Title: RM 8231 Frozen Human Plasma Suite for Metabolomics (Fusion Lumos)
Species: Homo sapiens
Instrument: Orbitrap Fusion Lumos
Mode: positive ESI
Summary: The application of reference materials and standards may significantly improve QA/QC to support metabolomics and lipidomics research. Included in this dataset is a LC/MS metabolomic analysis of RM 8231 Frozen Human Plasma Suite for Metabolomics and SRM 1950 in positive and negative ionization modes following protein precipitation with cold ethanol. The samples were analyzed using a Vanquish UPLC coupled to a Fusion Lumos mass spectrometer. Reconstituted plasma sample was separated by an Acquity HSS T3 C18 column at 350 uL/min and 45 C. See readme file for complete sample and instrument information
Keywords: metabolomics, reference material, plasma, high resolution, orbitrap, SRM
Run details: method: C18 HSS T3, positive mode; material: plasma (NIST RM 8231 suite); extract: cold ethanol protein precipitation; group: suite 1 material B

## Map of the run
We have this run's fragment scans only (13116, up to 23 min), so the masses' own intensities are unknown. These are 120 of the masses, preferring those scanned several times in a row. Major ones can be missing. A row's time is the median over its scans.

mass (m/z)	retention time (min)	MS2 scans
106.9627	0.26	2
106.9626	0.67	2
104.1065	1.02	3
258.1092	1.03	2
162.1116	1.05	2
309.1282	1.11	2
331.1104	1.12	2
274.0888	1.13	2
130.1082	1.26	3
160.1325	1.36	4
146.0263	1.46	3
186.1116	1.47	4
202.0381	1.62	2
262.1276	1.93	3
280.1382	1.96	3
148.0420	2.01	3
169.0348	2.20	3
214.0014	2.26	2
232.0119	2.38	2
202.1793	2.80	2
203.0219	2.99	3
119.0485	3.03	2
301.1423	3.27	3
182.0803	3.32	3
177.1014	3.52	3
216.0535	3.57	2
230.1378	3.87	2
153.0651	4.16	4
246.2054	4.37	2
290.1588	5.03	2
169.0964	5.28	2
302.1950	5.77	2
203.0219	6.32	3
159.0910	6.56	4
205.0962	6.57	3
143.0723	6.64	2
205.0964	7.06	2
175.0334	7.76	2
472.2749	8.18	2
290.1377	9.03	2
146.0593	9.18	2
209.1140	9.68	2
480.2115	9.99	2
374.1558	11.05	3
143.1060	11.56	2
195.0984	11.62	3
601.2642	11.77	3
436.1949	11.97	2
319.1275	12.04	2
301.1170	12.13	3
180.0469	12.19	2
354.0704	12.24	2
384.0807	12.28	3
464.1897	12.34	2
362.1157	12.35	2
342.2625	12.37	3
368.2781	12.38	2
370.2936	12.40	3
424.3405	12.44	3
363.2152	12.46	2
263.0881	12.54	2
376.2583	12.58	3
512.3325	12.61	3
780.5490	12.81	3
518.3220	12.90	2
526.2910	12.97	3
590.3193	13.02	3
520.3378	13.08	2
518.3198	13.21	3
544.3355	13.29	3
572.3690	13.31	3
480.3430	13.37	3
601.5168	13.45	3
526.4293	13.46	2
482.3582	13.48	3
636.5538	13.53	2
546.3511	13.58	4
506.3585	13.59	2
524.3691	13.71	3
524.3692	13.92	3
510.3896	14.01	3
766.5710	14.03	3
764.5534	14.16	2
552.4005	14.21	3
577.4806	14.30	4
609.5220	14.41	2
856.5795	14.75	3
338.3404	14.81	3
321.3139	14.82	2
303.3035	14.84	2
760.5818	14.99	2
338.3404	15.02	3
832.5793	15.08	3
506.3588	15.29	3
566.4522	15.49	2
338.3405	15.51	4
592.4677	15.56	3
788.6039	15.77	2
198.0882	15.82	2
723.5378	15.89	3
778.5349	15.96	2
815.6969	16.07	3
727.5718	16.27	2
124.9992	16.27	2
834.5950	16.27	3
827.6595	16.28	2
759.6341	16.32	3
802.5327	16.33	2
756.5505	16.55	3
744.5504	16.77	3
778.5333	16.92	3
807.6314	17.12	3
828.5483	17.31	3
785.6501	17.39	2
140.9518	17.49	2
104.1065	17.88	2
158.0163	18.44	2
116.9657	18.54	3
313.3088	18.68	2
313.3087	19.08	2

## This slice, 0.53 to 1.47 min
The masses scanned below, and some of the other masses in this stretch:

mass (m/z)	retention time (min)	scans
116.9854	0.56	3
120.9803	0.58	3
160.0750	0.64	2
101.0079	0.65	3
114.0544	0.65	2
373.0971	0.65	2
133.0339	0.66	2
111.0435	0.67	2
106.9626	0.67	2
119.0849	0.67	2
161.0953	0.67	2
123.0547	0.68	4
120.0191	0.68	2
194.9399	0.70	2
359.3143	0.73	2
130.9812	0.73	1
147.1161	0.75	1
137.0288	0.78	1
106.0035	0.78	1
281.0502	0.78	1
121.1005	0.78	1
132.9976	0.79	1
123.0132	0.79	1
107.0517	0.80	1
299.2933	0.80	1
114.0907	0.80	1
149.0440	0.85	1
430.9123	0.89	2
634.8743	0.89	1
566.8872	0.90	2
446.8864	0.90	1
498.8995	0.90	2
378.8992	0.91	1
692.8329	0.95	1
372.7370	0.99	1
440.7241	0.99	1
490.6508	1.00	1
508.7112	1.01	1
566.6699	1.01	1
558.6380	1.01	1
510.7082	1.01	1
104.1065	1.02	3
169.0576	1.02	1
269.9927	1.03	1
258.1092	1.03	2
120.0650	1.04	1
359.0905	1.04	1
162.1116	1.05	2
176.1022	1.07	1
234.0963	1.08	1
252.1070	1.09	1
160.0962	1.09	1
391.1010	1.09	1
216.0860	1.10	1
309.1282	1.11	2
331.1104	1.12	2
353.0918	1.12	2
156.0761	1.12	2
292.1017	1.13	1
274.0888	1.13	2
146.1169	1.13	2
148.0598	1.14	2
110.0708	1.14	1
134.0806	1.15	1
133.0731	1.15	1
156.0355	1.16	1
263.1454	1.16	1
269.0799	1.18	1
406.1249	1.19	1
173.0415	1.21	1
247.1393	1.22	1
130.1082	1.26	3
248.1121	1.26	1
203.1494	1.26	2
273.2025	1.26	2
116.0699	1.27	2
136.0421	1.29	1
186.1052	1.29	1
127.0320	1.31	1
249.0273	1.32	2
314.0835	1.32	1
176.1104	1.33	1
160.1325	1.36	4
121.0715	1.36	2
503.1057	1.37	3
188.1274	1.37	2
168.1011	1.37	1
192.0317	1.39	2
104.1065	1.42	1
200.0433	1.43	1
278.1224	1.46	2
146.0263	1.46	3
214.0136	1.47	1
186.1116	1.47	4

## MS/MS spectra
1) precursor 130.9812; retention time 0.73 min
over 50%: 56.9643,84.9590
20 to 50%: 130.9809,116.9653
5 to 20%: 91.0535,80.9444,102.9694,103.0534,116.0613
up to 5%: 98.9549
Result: Formula: undetermined. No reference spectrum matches.

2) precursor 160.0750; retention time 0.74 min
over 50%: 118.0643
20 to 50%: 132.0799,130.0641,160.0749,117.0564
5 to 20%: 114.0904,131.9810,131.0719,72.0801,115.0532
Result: Losses from the precursor: CO to 132.0799, CH2O to 130.0641, C2H2O to 118.0643. Likely Indole-3-acetaldehyde, O=CCc1c[nH]c2ccccc12 or a close isomer (C10H9NO, [M+H]+). Estimated probability 0.75. Class: Indoles and derivatives.
Chance of each structure for C10H9NO [M+H]+:
  Indole-3-acetaldehyde, O=CCc1c[nH]c2ccccc12, p=39%
  other, p=61%

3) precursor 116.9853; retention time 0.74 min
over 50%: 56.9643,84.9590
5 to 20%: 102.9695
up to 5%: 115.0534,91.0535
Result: Reads as inorganic or metal-containing ion. Estimated probability 0.80.

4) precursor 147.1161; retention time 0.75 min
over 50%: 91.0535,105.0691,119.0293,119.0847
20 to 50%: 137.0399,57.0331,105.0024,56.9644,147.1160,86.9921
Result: Losses from the precursor: C2H4 to 119.0847, C3H6 to 105.0691, C4H8 to 91.0535. Best ion formula, uncertain: C11H15+. May be an in-source fragment.

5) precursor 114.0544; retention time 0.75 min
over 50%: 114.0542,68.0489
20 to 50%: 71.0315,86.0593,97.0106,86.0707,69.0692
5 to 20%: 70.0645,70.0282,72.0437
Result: Losses from the precursor: CO to 86.0593, C2H2O to 72.0437, CO2 to 70.0645, CH2O2 to 68.0489. C5H8NO2+; most likely C5H7NO2 as [M+H]+. No structure assigned. Estimated probability 0.86.

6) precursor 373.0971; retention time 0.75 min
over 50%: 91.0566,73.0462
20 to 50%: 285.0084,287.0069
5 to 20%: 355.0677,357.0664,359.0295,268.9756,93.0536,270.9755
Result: Reads as siloxane background ion. Estimated probability 0.95.

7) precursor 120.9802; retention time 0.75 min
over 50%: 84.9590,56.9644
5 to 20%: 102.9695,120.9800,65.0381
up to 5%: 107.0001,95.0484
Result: Reads as calcium adduct ion (CaCH5O4+). Estimated probability 0.56.

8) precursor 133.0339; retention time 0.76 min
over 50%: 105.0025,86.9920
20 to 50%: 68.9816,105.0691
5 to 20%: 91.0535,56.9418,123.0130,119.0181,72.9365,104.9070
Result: Reads as magnesium adduct ion (MgC3H9O4+). Estimated probability 0.97.

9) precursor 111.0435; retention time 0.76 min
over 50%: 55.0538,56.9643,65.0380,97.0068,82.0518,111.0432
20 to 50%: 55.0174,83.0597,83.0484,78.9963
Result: Losses from the precursor: CO to 83.0484, CH2O2 to 65.0380. Fragments: 83.0484 C5H7O+, 65.0380 C5H5+, 55.0538 C4H7+, 55.0174 C3H3O+. C6H7O2+; most likely C6H6O2 as [M+H]+. No structure assigned.

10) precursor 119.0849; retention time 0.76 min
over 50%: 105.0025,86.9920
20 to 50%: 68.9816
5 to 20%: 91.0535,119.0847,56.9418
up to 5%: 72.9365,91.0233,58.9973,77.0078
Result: Losses from the precursor: C2H4 to 91.0535. Best ion formula, uncertain: C9H11+. This ion alone may not settle the call. Some main peaks are unassigned, so the spectrum may be mixed.

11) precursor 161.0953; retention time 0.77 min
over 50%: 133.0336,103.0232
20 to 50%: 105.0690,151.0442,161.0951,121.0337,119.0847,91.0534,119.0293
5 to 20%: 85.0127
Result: Losses from the precursor: C2H2O to 119.0847. Ion formula C11H13O+; adduct and structure open. This scan alone may not settle the call. Some main peaks are unassigned, so the spectrum may be mixed.

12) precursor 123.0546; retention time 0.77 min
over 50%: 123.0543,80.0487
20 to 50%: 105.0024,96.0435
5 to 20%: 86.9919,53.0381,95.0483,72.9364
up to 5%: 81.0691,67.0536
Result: Losses from the precursor: HCN to 96.0435, HNCO to 80.0487. Assigned product ions: 96.0435 C5H6NO+, 80.0487 C5H6N+. Likely Nicotinamide, NC(=O)c1cccnc1 or a close isomer (C6H6N2O, [M+H]+). Estimated probability 0.85. Class: Pyridines and derivatives.
Chance of each structure for C6H6N2O [M+H]+:
  Nicotinamide, NC(=O)c1cccnc1, p=43%
  other, p=57%

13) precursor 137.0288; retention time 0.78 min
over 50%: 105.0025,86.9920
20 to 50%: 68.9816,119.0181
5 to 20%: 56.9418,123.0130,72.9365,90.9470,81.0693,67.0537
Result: Reads as magnesium adduct ion (MgC2H9O5+). This scan alone may not settle the call. Estimated probability 0.78.

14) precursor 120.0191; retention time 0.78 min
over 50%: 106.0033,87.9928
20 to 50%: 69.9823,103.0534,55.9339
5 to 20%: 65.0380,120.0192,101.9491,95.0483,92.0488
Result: Losses from the precursor: CH4O to 87.9928. By mass alone: 65.0380 C5H5+. Formula: undetermined. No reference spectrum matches.

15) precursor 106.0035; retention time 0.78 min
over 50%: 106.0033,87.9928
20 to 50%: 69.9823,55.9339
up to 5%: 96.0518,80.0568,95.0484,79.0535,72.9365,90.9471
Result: Losses from the precursor: H2O to 87.9928, 2 H2O to 69.9823. Formula: undetermined. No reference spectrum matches.

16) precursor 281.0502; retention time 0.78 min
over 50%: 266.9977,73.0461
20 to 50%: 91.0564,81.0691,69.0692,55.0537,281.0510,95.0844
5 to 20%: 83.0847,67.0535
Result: Reads as siloxane background ion. Estimated probability 0.95.

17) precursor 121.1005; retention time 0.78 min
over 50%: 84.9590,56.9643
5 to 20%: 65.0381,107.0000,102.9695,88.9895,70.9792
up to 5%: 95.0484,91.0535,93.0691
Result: Losses from the precursor: C4H8 to 65.0381. Ion formula C9H13+; adduct and structure open. May be an in-source fragment. Some main peaks are unassigned, so the spectrum may be mixed.

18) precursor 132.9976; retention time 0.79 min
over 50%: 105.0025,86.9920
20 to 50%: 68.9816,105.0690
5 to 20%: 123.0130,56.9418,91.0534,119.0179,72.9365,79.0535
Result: Reads as magnesium adduct ion (MgC2H5O5+). Estimated probability 0.77.

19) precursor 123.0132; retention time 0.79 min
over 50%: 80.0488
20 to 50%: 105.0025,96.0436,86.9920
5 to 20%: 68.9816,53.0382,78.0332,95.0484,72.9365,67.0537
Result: Losses from the precursor: H2O to 105.0025, 2 H2O to 86.9920, 3 H2O to 68.9816. By mass alone: 78.0332 C5H4N+. Formula: undetermined. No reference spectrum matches.

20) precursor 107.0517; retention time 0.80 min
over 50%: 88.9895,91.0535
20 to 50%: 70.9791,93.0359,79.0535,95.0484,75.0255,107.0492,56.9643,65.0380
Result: Losses from the precursor: CH4O to 75.0255. Best ion formula, uncertain: C4H11OS+. The call may need more than this one scan. Some main peaks are unassigned, so the spectrum may be mixed.

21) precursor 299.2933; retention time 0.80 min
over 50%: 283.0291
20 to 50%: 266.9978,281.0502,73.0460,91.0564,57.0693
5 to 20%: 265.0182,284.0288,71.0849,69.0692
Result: C19H39O2+; most likely C19H38O2 as [M+H]+. No structure assigned.

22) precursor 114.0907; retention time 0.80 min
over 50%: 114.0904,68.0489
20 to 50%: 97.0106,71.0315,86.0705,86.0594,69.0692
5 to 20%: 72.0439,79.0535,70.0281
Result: Losses from the precursor: C2H4 to 86.0594, C3H6 to 72.0439, CH3NO to 69.0692, C2H6O to 68.0489. C6H12NO+; most likely C6H11NO as [M+H]+. No structure assigned. Estimated probability 0.71.
Chance of each structure for C6H11NO [M+H]+:
  Caprolactam, OC1=NCCCCC1, p=33%
  2-imino-4-methylpentanal, CC(C)CC(=N)C=O, p=5%
  2-iminohexanal, CCCCC(=N)C=O, p=5%
  other, p=57%

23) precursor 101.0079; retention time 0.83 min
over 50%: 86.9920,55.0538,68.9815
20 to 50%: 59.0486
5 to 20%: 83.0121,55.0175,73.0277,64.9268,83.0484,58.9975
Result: Reads as magnesium adduct ion (MgC2H5O3+). This scan alone may not settle the call. Estimated probability 0.95.

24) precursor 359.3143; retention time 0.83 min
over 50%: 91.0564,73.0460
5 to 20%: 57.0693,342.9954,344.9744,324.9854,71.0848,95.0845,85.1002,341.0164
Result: Ion formula C21H43O4+; adduct and structure open. Some main peaks are unassigned, so the spectrum may be mixed.

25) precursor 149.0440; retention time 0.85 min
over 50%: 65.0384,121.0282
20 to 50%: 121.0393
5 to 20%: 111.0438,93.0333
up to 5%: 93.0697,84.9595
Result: Formula: undetermined. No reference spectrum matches.

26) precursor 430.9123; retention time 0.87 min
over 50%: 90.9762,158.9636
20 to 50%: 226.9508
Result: Reads as salt cluster ion. Estimated probability 0.84.

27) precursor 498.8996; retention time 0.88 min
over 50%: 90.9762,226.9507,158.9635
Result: Reads as salt cluster ion. Estimated probability 0.96.

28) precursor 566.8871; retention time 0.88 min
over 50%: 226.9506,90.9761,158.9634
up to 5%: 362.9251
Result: Reads as salt cluster ion. Estimated probability 0.80.

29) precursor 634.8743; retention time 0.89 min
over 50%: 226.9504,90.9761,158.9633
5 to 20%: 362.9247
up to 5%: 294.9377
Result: Reads as salt cluster ion. Estimated probability 0.80.

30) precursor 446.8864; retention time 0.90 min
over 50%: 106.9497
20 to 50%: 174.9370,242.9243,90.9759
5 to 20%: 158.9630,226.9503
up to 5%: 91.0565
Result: Reads as inorganic or metal-containing ion. Estimated probability 0.80.

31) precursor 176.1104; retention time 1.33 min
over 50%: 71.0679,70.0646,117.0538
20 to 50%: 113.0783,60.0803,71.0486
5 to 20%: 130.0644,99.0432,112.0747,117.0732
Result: C7H15N2O3+; most likely C7H14N2O3 as [M+H]+. No structure assigned. Estimated probability 0.90. Class: Carboxylic acids and derivatives. What was isolated is the M+1 isotope of that ion.

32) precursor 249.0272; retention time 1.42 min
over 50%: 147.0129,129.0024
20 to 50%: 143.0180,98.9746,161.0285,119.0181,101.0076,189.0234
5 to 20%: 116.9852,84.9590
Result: Reads as calcium adduct ion (CaC7H13O7+). This scan alone may not settle the call. Estimated probability 0.93.

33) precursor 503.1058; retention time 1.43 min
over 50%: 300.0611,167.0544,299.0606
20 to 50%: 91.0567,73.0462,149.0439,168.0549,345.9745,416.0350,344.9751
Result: Reads as siloxane background ion. Estimated probability 0.95.

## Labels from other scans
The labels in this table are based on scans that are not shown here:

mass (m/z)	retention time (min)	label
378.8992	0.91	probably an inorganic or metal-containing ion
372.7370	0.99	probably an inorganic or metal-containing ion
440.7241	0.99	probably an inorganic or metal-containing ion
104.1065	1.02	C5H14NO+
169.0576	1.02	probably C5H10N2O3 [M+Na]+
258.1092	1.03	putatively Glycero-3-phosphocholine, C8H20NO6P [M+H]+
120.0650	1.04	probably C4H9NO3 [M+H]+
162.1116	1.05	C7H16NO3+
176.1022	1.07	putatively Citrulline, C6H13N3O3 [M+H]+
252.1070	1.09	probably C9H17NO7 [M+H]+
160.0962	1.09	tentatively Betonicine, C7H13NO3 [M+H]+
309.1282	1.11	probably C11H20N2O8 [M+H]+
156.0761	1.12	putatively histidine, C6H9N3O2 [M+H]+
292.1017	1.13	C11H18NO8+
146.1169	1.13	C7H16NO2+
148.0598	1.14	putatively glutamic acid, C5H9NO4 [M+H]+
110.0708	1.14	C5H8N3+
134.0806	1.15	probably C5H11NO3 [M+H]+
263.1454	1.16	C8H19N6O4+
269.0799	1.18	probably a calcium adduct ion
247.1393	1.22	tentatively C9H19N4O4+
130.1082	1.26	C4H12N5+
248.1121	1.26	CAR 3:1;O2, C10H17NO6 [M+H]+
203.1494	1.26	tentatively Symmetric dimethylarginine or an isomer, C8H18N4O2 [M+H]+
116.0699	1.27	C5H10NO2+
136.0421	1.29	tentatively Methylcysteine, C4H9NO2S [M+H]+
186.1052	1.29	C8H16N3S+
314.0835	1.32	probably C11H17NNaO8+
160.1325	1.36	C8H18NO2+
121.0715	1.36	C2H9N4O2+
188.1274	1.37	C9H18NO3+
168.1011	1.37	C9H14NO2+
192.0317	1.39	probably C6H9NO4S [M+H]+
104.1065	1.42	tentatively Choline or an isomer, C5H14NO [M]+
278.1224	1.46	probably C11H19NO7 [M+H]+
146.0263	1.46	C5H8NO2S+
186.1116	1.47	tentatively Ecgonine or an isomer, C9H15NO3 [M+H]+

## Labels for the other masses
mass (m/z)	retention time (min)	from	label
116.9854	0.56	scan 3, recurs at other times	probably an inorganic or metal-containing ion (perhaps background, or a peak's tail)
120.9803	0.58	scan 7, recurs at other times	probably a calcium adduct ion (perhaps background, or a peak's tail)
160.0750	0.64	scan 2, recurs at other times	likely Indole-3-acetaldehyde or an isomer, C10H9NO [M+H]+ (perhaps background, or a peak's tail)
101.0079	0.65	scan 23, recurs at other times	probably a magnesium adduct ion (perhaps background, or a peak's tail)
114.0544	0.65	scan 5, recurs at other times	probably C5H7NO2 [M+H]+ (perhaps background, or a peak's tail)
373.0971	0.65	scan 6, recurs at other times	probably a siloxane background ion (perhaps background, or a peak's tail)
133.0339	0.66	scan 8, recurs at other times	probably a magnesium adduct ion (perhaps background, or a peak's tail)
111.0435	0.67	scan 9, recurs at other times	probably C6H6O2 [M+H]+ (perhaps background, or a peak's tail)
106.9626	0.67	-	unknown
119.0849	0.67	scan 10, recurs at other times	tentatively C9H11+ (the spectrum may be mixed) (perhaps background, or a peak's tail)
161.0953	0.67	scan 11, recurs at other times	probably C11H13O+ (the spectrum may be mixed) (perhaps background, or a peak's tail)
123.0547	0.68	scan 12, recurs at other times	likely Nicotinamide or an isomer, C6H6N2O [M+H]+ (perhaps background, or a peak's tail)
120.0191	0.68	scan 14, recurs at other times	unknown (perhaps background, or a peak's tail)
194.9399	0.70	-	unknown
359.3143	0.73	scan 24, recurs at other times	probably C21H43O4+ (the spectrum may be mixed) (perhaps background, or a peak's tail)
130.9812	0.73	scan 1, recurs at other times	unknown (perhaps background, or a peak's tail)
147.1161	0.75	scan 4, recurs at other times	tentatively C11H15+ (perhaps background, or a peak's tail)
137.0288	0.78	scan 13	probably a magnesium adduct ion
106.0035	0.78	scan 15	unknown
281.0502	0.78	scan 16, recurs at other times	probably a siloxane background ion (perhaps background, or a peak's tail)
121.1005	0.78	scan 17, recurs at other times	probably C9H13+ (the spectrum may be mixed) (perhaps background, or a peak's tail)
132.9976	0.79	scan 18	probably a magnesium adduct ion
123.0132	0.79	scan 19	unknown
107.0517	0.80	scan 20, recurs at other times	tentatively C4H11OS+ (the spectrum may be mixed) (perhaps background, or a peak's tail)
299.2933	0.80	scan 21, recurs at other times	probably C19H38O2 [M+H]+ (perhaps background, or a peak's tail)
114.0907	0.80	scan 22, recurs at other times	probably C6H11NO [M+H]+ (perhaps background, or a peak's tail)
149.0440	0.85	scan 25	unknown
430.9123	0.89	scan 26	probably a salt cluster ion
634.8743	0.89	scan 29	probably a salt cluster ion
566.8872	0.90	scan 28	probably a salt cluster ion
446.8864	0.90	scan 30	probably an inorganic or metal-containing ion
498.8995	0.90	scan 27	probably a salt cluster ion
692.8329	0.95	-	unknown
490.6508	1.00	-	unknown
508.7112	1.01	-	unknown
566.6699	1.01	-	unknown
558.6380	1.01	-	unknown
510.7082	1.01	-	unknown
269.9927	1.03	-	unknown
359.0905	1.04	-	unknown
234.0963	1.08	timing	probably [M+H-H2O]+ of the molecule that gives 252.1070 (C9H17NO7)
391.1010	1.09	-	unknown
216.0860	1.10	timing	probably [M+H-2H2O]+ of the molecule that gives 252.1070 (C9H17NO7)
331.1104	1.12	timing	probably [M+Na]+ of the molecule that gives 309.1282 (C11H20N2O8)
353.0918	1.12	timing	probably [M+2Na-H]+ of the molecule that gives 309.1282 (C11H20N2O8)
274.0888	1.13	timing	probably [M+Na]+ of the molecule that gives 252.1070 (C9H17NO7)
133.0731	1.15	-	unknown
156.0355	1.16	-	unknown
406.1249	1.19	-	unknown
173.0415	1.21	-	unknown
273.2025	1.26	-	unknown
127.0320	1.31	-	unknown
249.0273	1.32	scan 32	probably a calcium adduct ion
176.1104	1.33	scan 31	perhaps an isotope peak of C7H15N2O3+
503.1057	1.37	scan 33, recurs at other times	probably a siloxane background ion (perhaps background, or a peak's tail)
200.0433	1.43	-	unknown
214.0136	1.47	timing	probably [M+Na]+ of the molecule that gives 192.0317 (C6H9NO4S)

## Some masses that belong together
- At 1.09 min, 4 masses probably come from one molecule, C9H17NO7: 252.1070 [M+H]+, 274.0888 [M+Na]+, 234.0963 [M+H-H2O]+ and 216.0860 [M+H-2H2O]+.
- At 1.11 min, 3 masses probably come from one molecule, C11H20N2O8: 309.1282 [M+H]+, 331.1104 [M+Na]+ and 353.0918 [M+2Na-H]+.
- At 1.39 min, 2 masses probably come from one molecule, C6H9NO4S: 192.0317 [M+H]+ and 214.0136 [M+Na]+.